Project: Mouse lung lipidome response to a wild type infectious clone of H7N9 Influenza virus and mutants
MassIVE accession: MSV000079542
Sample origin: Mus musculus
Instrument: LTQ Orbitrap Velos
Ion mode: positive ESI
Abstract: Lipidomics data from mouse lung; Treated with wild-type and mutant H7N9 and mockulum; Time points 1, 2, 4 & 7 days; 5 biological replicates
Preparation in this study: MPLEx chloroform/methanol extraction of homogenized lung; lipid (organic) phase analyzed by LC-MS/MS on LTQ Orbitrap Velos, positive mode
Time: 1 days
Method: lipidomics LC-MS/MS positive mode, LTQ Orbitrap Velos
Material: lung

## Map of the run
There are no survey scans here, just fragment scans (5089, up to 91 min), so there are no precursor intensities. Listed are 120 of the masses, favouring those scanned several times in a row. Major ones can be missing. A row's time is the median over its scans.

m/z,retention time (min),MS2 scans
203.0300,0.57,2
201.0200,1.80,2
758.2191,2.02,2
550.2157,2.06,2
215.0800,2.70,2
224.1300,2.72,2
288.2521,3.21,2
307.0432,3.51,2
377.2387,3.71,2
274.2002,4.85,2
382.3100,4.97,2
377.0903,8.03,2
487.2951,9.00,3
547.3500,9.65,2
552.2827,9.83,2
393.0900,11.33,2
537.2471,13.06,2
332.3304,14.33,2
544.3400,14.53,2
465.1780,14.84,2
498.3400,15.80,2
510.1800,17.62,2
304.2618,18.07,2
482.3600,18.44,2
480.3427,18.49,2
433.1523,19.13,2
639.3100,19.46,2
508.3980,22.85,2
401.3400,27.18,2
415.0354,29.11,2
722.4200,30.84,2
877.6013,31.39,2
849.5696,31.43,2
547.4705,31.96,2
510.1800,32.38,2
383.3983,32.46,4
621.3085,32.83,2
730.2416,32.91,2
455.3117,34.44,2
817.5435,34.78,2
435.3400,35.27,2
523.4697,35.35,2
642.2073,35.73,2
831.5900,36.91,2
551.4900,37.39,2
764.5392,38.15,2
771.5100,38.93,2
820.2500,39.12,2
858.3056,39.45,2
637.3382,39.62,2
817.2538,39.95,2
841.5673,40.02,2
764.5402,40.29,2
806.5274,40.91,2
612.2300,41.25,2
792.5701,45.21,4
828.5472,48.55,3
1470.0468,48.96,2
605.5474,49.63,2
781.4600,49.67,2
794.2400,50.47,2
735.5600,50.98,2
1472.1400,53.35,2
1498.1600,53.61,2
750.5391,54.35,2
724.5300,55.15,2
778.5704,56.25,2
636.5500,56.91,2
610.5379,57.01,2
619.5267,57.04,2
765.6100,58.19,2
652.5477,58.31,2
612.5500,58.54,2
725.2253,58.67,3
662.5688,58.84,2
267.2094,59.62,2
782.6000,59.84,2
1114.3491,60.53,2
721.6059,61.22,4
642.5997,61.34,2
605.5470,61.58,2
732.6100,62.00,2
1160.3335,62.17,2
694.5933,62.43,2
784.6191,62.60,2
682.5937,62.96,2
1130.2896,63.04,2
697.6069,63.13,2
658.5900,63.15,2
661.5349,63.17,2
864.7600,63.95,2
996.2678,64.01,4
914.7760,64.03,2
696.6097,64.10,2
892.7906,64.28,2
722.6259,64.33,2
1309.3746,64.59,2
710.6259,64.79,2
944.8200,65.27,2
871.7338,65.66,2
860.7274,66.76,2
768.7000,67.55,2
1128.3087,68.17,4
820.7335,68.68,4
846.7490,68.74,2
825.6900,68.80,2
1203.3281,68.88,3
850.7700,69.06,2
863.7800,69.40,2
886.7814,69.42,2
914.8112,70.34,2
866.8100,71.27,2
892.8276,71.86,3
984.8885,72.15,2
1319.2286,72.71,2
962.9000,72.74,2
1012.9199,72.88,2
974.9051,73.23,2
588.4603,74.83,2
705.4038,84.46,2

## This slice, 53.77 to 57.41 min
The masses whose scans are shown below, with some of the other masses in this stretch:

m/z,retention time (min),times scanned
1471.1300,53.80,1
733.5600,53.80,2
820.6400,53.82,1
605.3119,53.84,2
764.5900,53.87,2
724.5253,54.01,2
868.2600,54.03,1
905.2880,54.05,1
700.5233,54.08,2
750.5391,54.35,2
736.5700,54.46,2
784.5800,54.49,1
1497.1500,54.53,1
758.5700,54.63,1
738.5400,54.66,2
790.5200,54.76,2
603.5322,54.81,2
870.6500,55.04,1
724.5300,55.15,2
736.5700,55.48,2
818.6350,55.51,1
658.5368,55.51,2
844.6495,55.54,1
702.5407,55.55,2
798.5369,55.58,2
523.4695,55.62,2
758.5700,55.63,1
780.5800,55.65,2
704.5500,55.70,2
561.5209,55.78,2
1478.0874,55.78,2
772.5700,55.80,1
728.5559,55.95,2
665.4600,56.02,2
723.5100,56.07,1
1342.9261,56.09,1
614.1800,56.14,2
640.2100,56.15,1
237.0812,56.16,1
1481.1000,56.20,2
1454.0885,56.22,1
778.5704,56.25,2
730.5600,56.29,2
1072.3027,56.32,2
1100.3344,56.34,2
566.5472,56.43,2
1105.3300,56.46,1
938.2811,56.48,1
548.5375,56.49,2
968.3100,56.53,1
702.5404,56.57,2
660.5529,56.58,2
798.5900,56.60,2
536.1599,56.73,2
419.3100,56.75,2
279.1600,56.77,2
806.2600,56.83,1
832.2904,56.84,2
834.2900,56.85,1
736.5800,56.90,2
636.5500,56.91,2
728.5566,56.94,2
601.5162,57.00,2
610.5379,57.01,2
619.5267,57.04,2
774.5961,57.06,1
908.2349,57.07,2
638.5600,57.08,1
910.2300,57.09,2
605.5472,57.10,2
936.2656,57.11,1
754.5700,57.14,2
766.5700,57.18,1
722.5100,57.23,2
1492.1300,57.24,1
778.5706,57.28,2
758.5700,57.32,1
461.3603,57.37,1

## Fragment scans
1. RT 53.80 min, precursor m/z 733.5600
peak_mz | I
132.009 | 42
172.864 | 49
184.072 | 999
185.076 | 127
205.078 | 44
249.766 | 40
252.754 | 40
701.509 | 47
Tentatively the lipid SM 38:5;O2 (C43H79N2O6P, [M+H-H2O]+).
Peaks:
184.072 C5H15NO4P+

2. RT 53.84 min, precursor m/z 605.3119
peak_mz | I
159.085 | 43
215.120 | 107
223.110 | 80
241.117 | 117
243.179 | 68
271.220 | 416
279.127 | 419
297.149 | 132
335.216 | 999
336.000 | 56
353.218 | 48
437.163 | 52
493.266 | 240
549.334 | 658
Composition C33H51O6P2+; not identified further. A better scan would help confirm this.

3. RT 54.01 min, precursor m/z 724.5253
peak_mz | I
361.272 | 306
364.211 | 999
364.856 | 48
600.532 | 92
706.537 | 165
Composition C41H75NO7P+; not identified further. A better scan would help confirm this.

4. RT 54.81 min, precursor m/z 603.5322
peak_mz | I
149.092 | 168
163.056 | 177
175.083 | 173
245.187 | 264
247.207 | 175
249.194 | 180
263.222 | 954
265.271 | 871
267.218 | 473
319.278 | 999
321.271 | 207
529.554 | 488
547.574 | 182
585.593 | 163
Composition C39H71O4+; not identified further. A better scan would help confirm this.

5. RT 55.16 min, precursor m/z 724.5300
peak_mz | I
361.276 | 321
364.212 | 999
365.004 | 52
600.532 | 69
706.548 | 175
Ranked ion formulas (unconfirmed): C39H75NNaO9+, score 0.34.

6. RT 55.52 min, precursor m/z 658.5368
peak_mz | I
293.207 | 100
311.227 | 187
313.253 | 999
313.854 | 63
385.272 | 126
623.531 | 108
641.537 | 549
Tentative composition C41H72NO5+.
Peaks:
641.537 C41H71NO4+•
385.272 C25H37O3+
313.253 C22H33O+

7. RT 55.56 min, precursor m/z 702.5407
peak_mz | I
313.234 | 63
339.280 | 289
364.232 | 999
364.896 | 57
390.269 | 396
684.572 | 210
Composition C39H77NO7P+; not identified further. A better scan would help confirm this.

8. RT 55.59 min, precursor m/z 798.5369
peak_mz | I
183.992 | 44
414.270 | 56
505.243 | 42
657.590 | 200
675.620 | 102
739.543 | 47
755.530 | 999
Likely formula C45H78NO7P ([M+Na]+, ion C45H78NNaO7P+). Likely class: Glycerophospholipids. A better scan would help confirm this.
Peaks:
755.530 C44H77NaO6P+ (loss of HNCO)

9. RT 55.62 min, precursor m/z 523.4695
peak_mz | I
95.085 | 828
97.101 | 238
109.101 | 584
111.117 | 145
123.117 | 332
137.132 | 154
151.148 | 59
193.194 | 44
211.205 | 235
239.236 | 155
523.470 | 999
Tentative composition C33H63O4+.
Peaks:
523.470 C33H63O4+ precursor
239.236 C16H31O+
211.205 C14H27O+
193.194 C14H25+
151.148 C11H19+
137.132 C10H17+
123.117 C9H15+
111.117 C8H15+
109.101 C8H13+
97.101 C7H13+
95.085 C7H11+

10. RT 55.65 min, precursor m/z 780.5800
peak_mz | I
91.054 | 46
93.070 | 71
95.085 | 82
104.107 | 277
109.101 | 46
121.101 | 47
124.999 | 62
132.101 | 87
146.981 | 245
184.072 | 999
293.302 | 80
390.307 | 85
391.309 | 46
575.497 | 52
By mass alone: 104.107 C5H14NO+, 95.085 C7H11+, 93.070 C7H9+.

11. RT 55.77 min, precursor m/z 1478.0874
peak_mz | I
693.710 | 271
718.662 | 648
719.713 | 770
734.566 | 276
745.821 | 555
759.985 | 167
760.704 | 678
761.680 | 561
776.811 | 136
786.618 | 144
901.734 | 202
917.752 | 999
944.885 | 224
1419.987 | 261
Tentative composition C82H156N2NaO14P2+. This ion alone may not settle the call. Much of the strong signal is not assigned to this ion.

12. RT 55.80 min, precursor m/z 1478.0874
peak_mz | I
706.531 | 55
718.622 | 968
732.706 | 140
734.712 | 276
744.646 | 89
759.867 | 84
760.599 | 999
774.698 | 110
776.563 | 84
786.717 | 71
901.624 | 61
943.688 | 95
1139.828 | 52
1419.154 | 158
Tentative composition C82H156N2NaO14P2+. This ion alone may not settle the call. Much of the strong signal is not assigned to this ion.

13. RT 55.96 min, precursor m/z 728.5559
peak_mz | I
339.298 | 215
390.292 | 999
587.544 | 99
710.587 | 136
Tentatively the lipid PE 36:1 (C41H80NO8P, [M+H-H2O]+). A better scan would help confirm this.

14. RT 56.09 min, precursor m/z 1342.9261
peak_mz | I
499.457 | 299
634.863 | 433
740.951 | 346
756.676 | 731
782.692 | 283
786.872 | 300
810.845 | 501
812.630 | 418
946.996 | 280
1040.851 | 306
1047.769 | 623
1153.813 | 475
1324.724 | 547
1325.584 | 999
Tentative composition C84H130NO8P2+. This ion alone may not settle the call. Much of the strong signal is not assigned to this ion.

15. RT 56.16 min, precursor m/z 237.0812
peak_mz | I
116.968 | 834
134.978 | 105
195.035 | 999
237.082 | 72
Reads as inorganic or metal-containing ion.

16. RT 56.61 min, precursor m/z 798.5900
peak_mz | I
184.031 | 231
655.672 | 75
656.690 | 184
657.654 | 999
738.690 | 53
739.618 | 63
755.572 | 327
Tentative composition C45H83NO8P+. What was isolated is the M+2 isotope of that ion.

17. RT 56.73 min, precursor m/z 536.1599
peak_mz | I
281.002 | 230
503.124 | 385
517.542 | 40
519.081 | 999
Reads as siloxane background ion. A better scan would help confirm this.

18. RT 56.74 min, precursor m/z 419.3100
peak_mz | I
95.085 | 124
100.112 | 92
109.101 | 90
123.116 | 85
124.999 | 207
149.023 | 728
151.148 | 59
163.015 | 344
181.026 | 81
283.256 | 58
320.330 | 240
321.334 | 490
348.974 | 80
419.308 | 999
Losses from the precursor: H3PO4 to 321.334. By mass alone: 151.148 C11H19+, 123.116 C9H15+, 109.101 C8H13+, 100.112 C6H14N+, 95.085 C7H11+.

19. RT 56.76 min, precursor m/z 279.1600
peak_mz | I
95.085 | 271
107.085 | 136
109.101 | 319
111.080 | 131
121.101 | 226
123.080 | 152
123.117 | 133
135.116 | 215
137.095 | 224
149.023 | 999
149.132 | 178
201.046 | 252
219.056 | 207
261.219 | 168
By mass alone: 149.132 C11H17+, 135.116 C10H15+, 123.117 C9H15+, 121.101 C9H13+, 111.080 C7H11O+, 109.101 C8H13+, 107.085 C8H11+, 95.085 C7H11+. Ranked ion formulas (unconfirmed): C13H27O4S+, score 0.20.

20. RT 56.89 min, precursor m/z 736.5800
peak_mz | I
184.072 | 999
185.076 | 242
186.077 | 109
Tentatively the lipid PC O-32:0;O (C40H82NO8P, [M+H]+).
Peaks:
184.072 C5H15NO4P+

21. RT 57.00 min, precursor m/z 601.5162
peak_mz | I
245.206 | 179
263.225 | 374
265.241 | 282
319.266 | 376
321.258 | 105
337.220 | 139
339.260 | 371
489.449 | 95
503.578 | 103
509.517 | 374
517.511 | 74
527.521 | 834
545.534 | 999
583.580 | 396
Tentative composition C39H69O4+. A better scan would help confirm this.

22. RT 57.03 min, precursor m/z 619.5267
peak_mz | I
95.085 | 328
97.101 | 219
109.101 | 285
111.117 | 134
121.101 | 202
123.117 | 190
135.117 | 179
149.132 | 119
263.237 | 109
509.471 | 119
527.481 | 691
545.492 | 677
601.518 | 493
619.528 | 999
Likely formula C39H70O5 ([M+H]+, ion C39H71O5+).
Peaks:
619.528 C39H71O5+ precursor
601.518 C39H69O4+ (loss of H2O)
545.492 C36H65O3+ (loss of C3H6O2)
527.481 C36H63O2+ (loss of C3H8O3)
509.471 C36H61O+
263.237 C18H31O+
149.132 C11H17+
135.117 C10H15+
123.117 C9H15+
121.101 C9H13+
111.117 C8H15+
109.101 C8H13+
97.101 C7H13+
95.085 C7H11+

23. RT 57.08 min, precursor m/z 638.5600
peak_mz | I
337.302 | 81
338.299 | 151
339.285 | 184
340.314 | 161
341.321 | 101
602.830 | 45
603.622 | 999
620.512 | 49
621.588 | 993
Tentative composition C39H74NO5+. What was isolated is the M+2 isotope of that ion.

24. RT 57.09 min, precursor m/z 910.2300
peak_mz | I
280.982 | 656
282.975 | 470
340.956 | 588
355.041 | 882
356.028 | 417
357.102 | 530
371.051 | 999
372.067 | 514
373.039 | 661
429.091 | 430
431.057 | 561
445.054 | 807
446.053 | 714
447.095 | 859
Reads as siloxane background ion. A better scan would help confirm this.

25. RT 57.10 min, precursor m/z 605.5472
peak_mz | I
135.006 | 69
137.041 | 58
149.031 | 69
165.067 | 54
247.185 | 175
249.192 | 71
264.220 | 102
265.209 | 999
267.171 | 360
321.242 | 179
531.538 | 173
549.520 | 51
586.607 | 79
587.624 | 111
Composition C39H73O4+; not identified further. A better scan would help confirm this.

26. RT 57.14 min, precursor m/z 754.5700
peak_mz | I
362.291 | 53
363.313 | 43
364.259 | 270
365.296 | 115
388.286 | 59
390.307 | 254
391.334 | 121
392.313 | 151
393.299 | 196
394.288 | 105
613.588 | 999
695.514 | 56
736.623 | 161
Tentative composition C43H81NO7P+. Likely class: Glycerophospholipids. A better scan would help confirm this.
Peaks:
613.588 C42H77O2+
393.299 C24H41O4+
364.259 C18H39NO4P+

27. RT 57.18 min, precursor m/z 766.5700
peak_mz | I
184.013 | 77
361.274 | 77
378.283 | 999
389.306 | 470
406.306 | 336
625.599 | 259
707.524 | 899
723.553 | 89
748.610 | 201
Tentative composition C44H81NO7P+. A better scan would help confirm this.
Peaks:
707.524 C41H74NO6P+•
406.306 C21H45NO4P+
389.306 C25H41O3+
361.274 C23H37O3+

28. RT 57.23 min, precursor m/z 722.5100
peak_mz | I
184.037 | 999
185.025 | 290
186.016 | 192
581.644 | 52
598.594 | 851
Composition C41H73NO7P+; not identified further. A better scan would help confirm this.

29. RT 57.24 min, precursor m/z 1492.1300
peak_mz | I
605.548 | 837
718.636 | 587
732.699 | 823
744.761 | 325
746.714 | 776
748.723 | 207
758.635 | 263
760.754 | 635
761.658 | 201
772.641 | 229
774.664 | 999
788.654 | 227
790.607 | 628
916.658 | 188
Tentative composition C82H161N2O16P2+. This ion alone may not settle the call. Much of the strong signal is not assigned to this ion.

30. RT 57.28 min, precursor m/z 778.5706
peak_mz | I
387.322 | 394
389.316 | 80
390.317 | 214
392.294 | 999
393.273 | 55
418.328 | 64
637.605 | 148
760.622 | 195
Tentative composition C45H81NO7P+. Likely class: Glycerophospholipids.
Peaks:
418.328 C26H44NO3+
393.273 C20H42O5P+
392.294 C27H38NO+
389.316 C22H46O3P+

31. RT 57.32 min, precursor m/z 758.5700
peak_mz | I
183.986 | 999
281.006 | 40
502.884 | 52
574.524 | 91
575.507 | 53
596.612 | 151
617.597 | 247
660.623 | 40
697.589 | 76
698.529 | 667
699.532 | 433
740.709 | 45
Tentative composition C42H81NO8P+. A better scan would help confirm this.

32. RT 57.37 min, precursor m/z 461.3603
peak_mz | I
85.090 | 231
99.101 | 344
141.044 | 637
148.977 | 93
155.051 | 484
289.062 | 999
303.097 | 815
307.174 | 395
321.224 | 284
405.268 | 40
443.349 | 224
Tentative composition C29H49O4+. A better scan would help confirm this. Much of the strong signal is not assigned to this ion.

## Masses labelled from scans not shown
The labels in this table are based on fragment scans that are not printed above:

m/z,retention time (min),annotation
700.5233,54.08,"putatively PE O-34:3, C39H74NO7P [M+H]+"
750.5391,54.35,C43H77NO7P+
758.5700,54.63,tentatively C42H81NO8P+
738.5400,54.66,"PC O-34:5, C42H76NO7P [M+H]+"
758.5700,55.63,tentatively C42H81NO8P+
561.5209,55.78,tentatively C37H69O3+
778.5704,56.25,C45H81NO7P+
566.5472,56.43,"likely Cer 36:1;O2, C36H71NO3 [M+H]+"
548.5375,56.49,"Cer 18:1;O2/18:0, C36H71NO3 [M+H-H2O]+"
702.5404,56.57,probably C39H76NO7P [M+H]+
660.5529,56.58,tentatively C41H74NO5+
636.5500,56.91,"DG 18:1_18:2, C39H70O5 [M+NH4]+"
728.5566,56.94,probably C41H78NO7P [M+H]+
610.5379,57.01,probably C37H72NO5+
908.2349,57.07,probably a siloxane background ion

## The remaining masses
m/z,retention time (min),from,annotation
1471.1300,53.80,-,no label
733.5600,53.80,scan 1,"tentatively SM 38:5;O2, C43H79N2O6P [M+H-H2O]+"
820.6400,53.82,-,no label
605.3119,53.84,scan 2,probably C33H51O6P2+
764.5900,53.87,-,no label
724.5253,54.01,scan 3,probably C41H75NO7P+
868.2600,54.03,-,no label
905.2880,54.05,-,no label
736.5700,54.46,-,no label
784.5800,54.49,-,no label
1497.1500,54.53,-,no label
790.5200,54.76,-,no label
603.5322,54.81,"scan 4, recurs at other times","probably C39H71O4+ (perhaps background, or a peak's tail)"
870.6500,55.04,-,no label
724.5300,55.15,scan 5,no label
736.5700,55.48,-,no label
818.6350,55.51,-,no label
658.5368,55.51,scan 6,tentatively C41H72NO5+
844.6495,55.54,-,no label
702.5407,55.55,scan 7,probably C39H77NO7P+
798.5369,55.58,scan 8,probably C45H78NO7P [M+Na]+
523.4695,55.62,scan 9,tentatively C33H63O4+
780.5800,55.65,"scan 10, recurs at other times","no label (perhaps background, or a peak's tail)"
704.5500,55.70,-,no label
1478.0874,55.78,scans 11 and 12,tentatively C82H156N2NaO14P2+ (the spectrum may be mixed)
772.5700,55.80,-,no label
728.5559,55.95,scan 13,"tentatively PE 36:1, C41H80NO8P [M+H-H2O]+"
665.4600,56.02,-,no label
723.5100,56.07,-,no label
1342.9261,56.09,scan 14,tentatively C84H130NO8P2+ (the spectrum may be mixed)
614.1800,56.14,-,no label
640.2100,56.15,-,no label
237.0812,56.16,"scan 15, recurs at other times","probably an inorganic or metal-containing ion (perhaps background, or a peak's tail)"
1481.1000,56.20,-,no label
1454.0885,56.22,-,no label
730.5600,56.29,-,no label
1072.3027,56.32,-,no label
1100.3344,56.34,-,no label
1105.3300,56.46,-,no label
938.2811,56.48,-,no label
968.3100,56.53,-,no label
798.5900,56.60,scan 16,perhaps an isotope peak of C45H83NO8P+
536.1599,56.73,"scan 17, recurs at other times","probably a siloxane background ion (perhaps background, or a peak's tail)"
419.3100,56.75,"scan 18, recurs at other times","no label (perhaps background, or a peak's tail)"
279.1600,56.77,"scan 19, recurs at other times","no label (perhaps background, or a peak's tail)"
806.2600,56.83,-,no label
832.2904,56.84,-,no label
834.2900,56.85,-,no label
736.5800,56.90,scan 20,"tentatively PC O-32:0;O, C40H82NO8P [M+H]+"
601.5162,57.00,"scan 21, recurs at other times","tentatively C39H69O4+ (perhaps background, or a peak's tail)"
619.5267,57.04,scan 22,probably C39H70O5 [M+H]+
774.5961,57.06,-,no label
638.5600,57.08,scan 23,perhaps an isotope peak of C39H74NO5+
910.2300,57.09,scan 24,probably a siloxane background ion
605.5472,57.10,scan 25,probably C39H73O4+
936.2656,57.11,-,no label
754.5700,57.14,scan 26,tentatively C43H81NO7P+
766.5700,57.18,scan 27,tentatively C44H81NO7P+
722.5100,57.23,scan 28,probably C41H73NO7P+
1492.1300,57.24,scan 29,tentatively C82H161N2O16P2+ (the spectrum may be mixed)
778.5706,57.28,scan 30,tentatively C45H81NO7P+
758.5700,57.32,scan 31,tentatively C42H81NO8P+
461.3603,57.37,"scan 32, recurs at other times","tentatively C29H49O4+ (the spectrum may be mixed) (perhaps background, or a peak's tail)"